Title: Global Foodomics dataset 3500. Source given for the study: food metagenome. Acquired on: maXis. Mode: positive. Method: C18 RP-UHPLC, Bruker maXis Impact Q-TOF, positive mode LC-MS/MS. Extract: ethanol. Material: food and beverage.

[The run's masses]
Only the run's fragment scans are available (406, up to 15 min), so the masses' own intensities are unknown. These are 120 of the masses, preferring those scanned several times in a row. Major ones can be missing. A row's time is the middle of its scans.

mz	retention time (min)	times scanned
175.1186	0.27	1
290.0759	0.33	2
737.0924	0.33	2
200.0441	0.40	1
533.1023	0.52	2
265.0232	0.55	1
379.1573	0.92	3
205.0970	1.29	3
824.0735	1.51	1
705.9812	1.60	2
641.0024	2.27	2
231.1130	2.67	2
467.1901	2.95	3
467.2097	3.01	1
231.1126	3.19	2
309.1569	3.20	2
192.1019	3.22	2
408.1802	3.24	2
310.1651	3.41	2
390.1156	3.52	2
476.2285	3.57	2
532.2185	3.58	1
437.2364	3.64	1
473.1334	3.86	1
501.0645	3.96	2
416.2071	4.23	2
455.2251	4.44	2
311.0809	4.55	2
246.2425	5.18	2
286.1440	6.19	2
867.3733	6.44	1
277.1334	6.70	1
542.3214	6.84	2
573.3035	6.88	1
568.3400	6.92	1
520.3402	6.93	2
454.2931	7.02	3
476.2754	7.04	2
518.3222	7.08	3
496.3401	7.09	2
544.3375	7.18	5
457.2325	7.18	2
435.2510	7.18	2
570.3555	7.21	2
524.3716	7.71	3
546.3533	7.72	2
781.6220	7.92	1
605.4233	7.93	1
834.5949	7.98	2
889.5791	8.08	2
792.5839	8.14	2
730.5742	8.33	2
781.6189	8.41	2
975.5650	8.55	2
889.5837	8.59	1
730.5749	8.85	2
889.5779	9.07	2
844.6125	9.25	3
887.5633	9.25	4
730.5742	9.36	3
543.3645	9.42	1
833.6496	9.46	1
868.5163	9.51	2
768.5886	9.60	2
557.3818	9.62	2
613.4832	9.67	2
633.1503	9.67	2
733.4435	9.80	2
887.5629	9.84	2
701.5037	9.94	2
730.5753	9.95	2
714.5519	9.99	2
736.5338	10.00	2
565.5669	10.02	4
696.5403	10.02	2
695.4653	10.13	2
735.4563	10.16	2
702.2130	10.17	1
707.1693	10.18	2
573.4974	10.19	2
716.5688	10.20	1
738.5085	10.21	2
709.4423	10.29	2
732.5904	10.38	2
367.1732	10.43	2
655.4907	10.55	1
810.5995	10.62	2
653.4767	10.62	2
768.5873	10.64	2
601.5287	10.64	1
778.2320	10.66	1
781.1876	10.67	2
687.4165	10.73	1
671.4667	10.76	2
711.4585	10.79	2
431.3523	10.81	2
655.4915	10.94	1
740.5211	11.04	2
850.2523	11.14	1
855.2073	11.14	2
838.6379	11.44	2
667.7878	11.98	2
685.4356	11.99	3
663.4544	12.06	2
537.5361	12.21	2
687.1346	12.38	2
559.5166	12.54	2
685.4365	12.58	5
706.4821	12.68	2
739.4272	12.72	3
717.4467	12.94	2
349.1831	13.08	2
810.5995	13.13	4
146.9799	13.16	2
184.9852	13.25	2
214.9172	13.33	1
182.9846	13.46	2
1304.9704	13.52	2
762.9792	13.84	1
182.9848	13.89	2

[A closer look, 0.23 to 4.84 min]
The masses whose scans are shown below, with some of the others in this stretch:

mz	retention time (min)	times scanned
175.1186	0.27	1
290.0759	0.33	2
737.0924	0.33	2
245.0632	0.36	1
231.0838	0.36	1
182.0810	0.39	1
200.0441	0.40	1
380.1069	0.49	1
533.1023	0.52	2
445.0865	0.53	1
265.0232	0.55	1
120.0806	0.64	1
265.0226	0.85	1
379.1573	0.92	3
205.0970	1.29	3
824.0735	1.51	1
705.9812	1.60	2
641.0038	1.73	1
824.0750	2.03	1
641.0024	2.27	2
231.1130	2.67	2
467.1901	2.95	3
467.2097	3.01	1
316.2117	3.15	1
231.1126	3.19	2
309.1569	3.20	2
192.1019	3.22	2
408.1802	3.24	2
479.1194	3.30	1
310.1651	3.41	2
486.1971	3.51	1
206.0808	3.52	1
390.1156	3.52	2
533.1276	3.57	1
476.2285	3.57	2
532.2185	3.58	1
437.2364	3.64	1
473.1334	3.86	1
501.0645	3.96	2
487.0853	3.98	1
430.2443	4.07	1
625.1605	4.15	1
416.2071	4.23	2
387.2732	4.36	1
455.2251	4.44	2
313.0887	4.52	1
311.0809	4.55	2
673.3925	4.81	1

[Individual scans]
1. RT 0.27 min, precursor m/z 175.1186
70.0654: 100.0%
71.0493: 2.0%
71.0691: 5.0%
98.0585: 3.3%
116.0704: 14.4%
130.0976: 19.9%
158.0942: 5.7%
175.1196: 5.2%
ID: Likely Arginine, NC(N)=NCCCC(N)C(=O)O (C6H14N4O2, [M+H]+). Class: Carboxylic acids and derivatives.
Possible structures for C6H14N4O2 [M+H]+ (probability): 0.85 Arginine, NC(N)=NCCCC(N)C(=O)O; 0.15 none of these
Peaks: 70.0654 = C4H8N+; 116.0704 = C5H10NO2+ (*CCCC(N)C(=O)O); 130.0976 = C5H12N3O+ (loss of CH3NO); 175.1196 = C6H15N4O2+ precursor

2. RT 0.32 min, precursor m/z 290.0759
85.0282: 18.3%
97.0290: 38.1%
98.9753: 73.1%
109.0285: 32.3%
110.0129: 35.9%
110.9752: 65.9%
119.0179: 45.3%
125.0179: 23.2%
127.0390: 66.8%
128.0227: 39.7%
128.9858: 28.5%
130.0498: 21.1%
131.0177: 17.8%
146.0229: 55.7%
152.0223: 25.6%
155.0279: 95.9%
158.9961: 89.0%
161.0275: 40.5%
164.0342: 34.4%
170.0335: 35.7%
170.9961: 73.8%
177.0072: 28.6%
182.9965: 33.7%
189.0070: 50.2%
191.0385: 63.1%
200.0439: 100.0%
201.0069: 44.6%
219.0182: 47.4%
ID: Mass differences fit C6H10O5 to 128.0227, C6H12O6 to 110.0129. Fragments with one fitting formula: 130.0498 C5H8NO3+, 127.0390 C6H7O3+, 109.0285 C6H5O2+, 85.0282 C4H5O2+.

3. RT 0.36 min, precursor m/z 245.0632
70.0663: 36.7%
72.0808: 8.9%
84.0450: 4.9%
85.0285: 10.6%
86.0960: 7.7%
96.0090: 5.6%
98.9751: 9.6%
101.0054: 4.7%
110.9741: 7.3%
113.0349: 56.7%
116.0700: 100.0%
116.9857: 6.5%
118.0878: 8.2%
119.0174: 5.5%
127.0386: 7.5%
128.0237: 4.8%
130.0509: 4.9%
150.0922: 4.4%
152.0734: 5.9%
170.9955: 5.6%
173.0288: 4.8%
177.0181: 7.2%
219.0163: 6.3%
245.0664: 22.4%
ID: Fragments with one fitting formula: 113.0349 C4H5N2O2+, 85.0285 C4H5O2+.

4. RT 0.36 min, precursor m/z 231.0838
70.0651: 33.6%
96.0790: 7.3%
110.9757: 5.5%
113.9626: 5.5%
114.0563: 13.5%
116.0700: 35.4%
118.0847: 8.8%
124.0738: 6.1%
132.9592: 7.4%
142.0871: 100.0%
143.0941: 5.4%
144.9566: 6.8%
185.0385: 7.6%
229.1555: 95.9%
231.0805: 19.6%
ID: Fragments with one fitting formula: 70.0651 C4H8N+. Commonly read as 70.0651 (proline immonium), though other structures fit.

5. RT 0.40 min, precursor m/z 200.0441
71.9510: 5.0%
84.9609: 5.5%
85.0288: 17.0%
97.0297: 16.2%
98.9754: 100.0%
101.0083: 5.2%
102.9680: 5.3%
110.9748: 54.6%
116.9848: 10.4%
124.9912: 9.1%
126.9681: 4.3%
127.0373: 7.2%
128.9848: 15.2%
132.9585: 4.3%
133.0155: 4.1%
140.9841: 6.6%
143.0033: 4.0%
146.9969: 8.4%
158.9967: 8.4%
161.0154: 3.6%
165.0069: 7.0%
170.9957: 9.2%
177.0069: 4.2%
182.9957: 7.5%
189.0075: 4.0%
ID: Probably not a sample metabolite as such: calcium adduct ion, CaC4H13N2O3Na+.

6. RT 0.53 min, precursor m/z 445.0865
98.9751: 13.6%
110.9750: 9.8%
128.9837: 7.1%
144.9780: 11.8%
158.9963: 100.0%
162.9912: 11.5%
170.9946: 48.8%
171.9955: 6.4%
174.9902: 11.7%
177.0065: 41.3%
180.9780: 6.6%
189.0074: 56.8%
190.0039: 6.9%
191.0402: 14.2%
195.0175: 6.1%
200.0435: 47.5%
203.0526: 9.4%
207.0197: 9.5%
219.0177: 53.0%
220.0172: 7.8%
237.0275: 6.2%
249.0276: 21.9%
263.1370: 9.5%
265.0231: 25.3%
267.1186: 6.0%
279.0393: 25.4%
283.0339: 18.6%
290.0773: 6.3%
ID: Mass differences fit C6H10O5 to 283.0339, C6H12O6 to 265.0231.

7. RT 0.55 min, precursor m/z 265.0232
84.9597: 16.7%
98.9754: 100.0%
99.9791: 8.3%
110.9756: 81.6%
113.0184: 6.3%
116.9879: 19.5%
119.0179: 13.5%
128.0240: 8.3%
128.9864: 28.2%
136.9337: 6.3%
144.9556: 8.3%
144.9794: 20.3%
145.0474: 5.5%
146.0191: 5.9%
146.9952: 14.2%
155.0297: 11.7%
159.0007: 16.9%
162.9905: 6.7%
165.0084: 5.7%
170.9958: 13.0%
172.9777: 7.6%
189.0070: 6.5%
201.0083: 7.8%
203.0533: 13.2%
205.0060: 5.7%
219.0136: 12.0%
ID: Probably not a sample metabolite as such: calcium adduct ion, CaC8H12NO5Na+.

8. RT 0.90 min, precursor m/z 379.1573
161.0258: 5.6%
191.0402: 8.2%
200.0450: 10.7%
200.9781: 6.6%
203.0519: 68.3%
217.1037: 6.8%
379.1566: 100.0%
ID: Best ion formula, uncertain: C14H28NaO10+.
Possible structures for C14H28O10 [M+Na]+ (probability): 0.13 CCC(O)C(O)C(OC1OC(CO)C(O)C(O)C1O)C(CO)OC; 0.09 CC(C)C(O)C(O)C(OC1OC(CO)C(O)C(O)C1O)C(O)CO; 0.78 none of these
Peaks: 203.0519 = C6H12NaO6+; 217.1037 = C8H18NaO5+; 379.1566 = C14H28NaO10+ precursor

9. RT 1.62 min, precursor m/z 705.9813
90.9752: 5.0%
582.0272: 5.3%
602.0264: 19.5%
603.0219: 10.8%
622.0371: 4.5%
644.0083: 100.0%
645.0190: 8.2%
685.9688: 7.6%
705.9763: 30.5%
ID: Not annotated.

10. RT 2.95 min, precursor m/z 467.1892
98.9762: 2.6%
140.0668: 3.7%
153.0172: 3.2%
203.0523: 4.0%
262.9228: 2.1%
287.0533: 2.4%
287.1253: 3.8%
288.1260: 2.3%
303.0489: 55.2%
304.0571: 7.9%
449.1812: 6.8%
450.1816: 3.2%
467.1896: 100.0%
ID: Ion formula C21H32NaO10+; adduct and structure open. This scan alone may not settle the call.

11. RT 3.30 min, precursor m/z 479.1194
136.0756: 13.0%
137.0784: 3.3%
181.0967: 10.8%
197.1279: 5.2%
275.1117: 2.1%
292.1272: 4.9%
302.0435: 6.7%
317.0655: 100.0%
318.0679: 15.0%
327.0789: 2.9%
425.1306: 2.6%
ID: Mass differences fit C6H10O5 to 317.0655. Fragments with one fitting formula: 136.0756 C8H10NO+.

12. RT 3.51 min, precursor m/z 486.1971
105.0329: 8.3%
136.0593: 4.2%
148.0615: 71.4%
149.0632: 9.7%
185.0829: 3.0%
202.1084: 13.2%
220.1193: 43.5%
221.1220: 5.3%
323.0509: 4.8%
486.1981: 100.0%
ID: Likely formula C23H27N5O7 ([M+H]+, ion C23H28N5O7+).
Possible structures for C23H27N5O7 [M+H]+ (probability): 0.15 CC(=CCNc1ncnc2nc[nH]c12)COC1OC(COC(=O)c2ccccc2)C(O)C(O)C1O (in silico); 0.04 CC(=CCNc1ncnc2nc[nH]c12)COC1OC(CO)C(O)C(O)C1OC(=O)c1ccccc1 (in silico); 0.81 none of these
Peaks: 105.0329 = C7H5O+; 148.0615 = C6H6N5+; 202.1084 = C10H12N5+; 220.1193 = C10H14N5O+; 486.1981 = C23H28N5O7+ precursor

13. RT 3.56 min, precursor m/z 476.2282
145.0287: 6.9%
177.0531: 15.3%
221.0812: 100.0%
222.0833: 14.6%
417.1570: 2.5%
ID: Best ion formula, uncertain: C25H34NO8+.
Peaks: 145.0287 = C9H5O2+; 221.0812 = C12H13O4+

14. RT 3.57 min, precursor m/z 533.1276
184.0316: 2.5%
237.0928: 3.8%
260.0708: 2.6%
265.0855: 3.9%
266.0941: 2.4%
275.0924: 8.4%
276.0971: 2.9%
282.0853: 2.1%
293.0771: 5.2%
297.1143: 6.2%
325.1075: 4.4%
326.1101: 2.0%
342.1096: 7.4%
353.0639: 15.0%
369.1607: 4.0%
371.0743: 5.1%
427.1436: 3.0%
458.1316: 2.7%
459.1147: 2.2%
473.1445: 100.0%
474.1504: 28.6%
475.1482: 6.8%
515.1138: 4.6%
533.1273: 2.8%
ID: Best ion formula, uncertain: C23H26NaO13+. This scan alone may not settle the call.

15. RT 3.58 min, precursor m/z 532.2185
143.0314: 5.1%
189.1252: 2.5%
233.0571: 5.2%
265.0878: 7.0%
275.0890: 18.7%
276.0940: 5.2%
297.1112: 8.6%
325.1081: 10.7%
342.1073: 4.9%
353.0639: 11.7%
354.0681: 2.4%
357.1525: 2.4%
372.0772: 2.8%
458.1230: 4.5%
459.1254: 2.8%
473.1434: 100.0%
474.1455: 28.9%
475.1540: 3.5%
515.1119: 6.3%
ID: Best ion formula, uncertain: C27H34NO10+. This scan alone may not settle the call.
Peaks: 297.1112 = C18H17O4+; 473.1434 = C24H25O10+ (loss of C3H9N)

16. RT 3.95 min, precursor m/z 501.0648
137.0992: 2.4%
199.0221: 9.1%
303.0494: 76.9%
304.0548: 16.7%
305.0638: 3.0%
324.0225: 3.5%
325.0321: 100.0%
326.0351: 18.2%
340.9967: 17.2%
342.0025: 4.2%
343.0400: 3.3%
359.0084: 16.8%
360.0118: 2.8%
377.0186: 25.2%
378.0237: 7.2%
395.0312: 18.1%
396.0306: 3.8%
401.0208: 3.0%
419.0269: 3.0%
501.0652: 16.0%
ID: [M+Na]+ of C21H18O13; a weak lead is Quercetin-3-O-glucuronide, O=C(O)C1OC(Oc2c(-c3ccc(O)c(O)c3)oc3cc(O)cc(O)c3c2=O)C(O)C(O)C1O or something close to it. Class: Flavonoids.
Possible structures for C21H18O13 [M+Na]+ (probability): 0.30 Quercetin-3-O-glucuronide, O=C(O)C1OC(Oc2c(-c3ccc(O)c(O)c3)oc3cc(O)cc(O)c3c2=O)C(O)C(O)C1O; 0.07 Hypolaetin 8-glucuronide, O=C(O)C1OC(Oc2c(O)cc(O)c3c(=O)cc(-c4ccc(O)c(O)c4)oc23)C(O)C(O)C1O; 0.05 O=C(O)C1OC(Oc2cc3oc(-c4ccc(O)c(O)c4)cc(=O)c3c(O)c2O)C(O)C(O)C1O; 0.58 none of these
Peaks: 303.0494 = C15H11O7+; 325.0321 = C15H10NaO7+; 501.0652 = C21H18NaO13+ precursor

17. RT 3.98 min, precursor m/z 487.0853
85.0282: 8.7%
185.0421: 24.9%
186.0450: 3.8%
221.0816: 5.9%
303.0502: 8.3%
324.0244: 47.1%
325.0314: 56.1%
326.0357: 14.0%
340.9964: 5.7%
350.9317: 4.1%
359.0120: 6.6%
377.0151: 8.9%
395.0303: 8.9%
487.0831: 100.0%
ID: [M+Na]+ of C21H20O12; a weak lead is Hyperoside, O=c1c(OC2OC(CO)C(O)C(O)C2O)c(-c2ccc(O)c(O)c2)oc2cc(O)cc(O)c12 or something close to it. Class: Flavonoids.
Peaks: 85.0282 = C4H5O2+; 185.0421 = C6H10NaO5+; 303.0502 = C15H11O7+; 324.0244 = C15H9NaO7+•; 325.0314 = C15H10NaO7+; 487.0831 = C21H20NaO12+ precursor

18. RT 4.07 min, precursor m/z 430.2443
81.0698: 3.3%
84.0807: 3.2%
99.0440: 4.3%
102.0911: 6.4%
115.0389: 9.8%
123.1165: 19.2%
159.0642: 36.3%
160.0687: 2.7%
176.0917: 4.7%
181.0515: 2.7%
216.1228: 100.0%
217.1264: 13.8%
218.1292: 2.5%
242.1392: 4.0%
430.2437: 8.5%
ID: Likely COC(=O)CCC(=O)OCCN1C(C)(C)CC(OC(=O)CCC(=O)OC)CC1(C)C (C21H35NO8, [M+H]+). Class: Carboxylic acids and derivatives.
Possible structures for C21H35NO8 [M+H]+ (probability): 0.78 COC(=O)CCC(=O)OCCN1C(C)(C)CC(OC(=O)CCC(=O)OC)CC1(C)C; 0.22 none of these
Peaks: 99.0440 = C5H7O2+; 102.0911 = C5H12NO+; 115.0389 = C5H7O3+ (*C(=O)CCC(=O)OC); 123.1165 = C9H15+; 159.0642 = C7H11O4+ (*CCOC(=O)CCC(=O)OC); 176.0917 = C7H14NO4+; 216.1228 = C10H18NO4+; 430.2437 = C21H36NO8+ precursor

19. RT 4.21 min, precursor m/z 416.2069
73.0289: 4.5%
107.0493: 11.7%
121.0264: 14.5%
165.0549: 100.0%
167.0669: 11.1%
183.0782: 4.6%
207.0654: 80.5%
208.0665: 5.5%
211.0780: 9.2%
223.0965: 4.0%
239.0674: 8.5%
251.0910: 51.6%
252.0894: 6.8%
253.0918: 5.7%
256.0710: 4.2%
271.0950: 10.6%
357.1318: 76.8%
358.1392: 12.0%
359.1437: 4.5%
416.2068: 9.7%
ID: Best ion formula, uncertain: C23H30NO6+.
Peaks: 73.0289 = C3H5O2+; 107.0493 = C7H7O+; 165.0549 = C9H9O3+; 207.0654 = C11H11O4+; 223.0965 = C12H15O4+; 251.0910 = C13H15O5+; 357.1318 = C20H21O6+ (loss of C3H9N); 416.2068 = C23H30NO6+ precursor

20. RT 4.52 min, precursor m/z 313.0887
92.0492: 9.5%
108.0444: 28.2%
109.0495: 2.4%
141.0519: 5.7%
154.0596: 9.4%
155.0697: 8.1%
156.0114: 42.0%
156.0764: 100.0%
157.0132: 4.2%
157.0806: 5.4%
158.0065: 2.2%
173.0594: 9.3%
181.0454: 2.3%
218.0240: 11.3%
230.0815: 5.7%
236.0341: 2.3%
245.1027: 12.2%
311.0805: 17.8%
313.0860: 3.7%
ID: Fragments with one fitting formula: 156.0764 C6H10N3O2+, 155.0697 C8H11O3+, 108.0444 C6H6NO+, 92.0492 C6H6N+.

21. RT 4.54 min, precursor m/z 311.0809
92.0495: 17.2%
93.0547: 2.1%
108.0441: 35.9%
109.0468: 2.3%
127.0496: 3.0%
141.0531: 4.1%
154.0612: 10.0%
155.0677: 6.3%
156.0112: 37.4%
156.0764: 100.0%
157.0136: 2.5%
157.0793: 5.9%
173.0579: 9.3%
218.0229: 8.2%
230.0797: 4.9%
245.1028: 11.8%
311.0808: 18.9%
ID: Likely Sulfadimethoxine, COc1cc(NS(=O)(=O)c2ccc(N)cc2)nc(OC)n1 (C12H14N4O4S, [M+H]+). Class: Benzene and substituted derivatives.
Possible structures for C12H14N4O4S [M+H]+ (probability): 0.79 Sulfadimethoxine, COc1cc(NS(=O)(=O)c2ccc(N)cc2)nc(OC)n1; 0.09 sulphamoprine, COc1cc(OC)nc(NS(=O)(=O)c2ccc(N)cc2)n1; 0.05 Sulfadoxine, COc1ncnc(NS(=O)(=O)c2ccc(N)cc2)c1OC; 0.07 none of these
Peaks: 92.0495 = C6H6N+ (*c1ccc(N)cc1); 108.0441 = C6H6NO+; 154.0612 = C6H8N3O2+ (*Nc1cc(OC)nc(OC)n1); 156.0112 = C6H6NO2S+ (*S(=O)(=O)c1ccc(N)cc1); 156.0764 = C6H10N3O2+ (*Nc1cc(OC)nc(OC)n1); 218.0229 = C6H8N3O4S+ (*S(=O)(=O)Nc1cc(OC)nc(OC)n1); 245.1028 = C12H13N4O2+ (loss of H2O2S); 311.0808 = C12H15N4O4S+ precursor

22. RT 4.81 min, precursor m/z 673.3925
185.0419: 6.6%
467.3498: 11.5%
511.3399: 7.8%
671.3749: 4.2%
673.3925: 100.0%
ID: Likely formula C36H58O10 ([M+Na]+, ion C36H58NaO10+). Class: Prenol lipids.
Possible structures for C36H58O10 [M+Na]+ (probability): 0.23 Rosamultin, CC1CCC2(C(=O)OC3OC(CO)C(O)C(O)C3O)CCC3(C)C(=CCC4C5(C)CC(O)C(O)C(C)(C)C5CCC43C)C2C1(C)O; 0.08 Arjunglucoside II, CC1(C)CCC2(C(=O)OC3OC(CO)C(O)C(O)C3O)CCC3(C)C(=CCC4C5(C)CC(O)C(O)C(C)(CO)C5CCC43C)C2C1; 0.08 Pedunculoside, CC1CCC2(C(=O)OC3OC(CO)C(O)C(O)C3O)CCC3(C)C(=CCC4C5(C)CCC(O)C(C)(CO)C5CCC43C)C2C1(C)O; 0.07 CC1C(CO)CCC2(C(=O)OC3OC(CO)C(O)C(O)C3O)CCC3(C)C(=CCC4C5(C)CC(O)C(O)C(C)(C)C5CCC43C)C12; 0.07 CC1(C)CCC2(C(=O)OC3OC(CO)C(O)C(O)C3O)CCC3(C)C(=CCC4C5(C)CC(O)C(O)C(C)(C)C5CCC43C)C2C1O; 0.47 none of these
Peaks: 185.0419 = C6H10NaO5+; 511.3399 = C30H48NaO5+; 673.3925 = C36H58NaO10+ precursor

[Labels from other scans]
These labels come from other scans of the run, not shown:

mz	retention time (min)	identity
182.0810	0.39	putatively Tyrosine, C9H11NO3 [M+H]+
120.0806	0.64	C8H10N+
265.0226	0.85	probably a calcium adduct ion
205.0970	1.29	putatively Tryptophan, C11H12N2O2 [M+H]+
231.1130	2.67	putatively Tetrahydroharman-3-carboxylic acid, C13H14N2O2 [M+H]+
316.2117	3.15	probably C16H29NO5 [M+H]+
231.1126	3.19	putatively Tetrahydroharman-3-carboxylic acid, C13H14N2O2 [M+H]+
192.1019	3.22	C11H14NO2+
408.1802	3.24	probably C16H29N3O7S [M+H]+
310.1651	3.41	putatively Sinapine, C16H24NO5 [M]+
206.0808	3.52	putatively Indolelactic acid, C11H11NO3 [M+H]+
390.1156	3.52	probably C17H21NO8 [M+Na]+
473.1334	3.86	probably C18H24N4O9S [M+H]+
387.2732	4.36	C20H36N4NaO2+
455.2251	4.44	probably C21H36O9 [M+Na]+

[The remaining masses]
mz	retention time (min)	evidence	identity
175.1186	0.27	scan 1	likely Arginine, C6H14N4O2 [M+H]+
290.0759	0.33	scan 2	no label
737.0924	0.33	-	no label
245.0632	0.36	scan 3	no label
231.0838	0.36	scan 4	no label
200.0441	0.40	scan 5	probably a calcium adduct ion
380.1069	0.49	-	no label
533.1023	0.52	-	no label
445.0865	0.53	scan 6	no label
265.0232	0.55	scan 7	probably a calcium adduct ion
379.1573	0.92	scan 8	tentatively C14H28NaO10+
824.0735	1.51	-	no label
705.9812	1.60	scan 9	no label
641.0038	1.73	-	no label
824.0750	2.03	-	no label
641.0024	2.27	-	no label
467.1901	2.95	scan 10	probably C21H32NaO10+
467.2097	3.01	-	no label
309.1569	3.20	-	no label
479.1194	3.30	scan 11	no label
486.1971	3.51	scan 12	probably C23H27N5O7 [M+H]+
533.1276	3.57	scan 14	tentatively C23H26NaO13+
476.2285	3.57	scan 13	tentatively C25H34NO8+
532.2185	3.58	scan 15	tentatively C27H34NO10+
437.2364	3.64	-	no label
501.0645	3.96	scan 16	tentatively Quercetin-3-O-glucuronide or an isomer, C21H18O13 [M+Na]+
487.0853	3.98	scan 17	tentatively Hyperoside or an isomer, C21H20O12 [M+Na]+
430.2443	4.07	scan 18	likely COC(=O)CCC(=O)OCCN1C(C)(C)CC(OC(=O)CCC(=O)OC)CC1(C)C, C21H35NO8 [M+H]+, usually a lab contaminant
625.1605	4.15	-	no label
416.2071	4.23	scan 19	tentatively C23H30NO6+
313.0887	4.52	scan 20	no label
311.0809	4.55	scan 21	likely Sulfadimethoxine, C12H14N4O4S [M+H]+, often an added standard
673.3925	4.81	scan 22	probably C36H58O10 [M+Na]+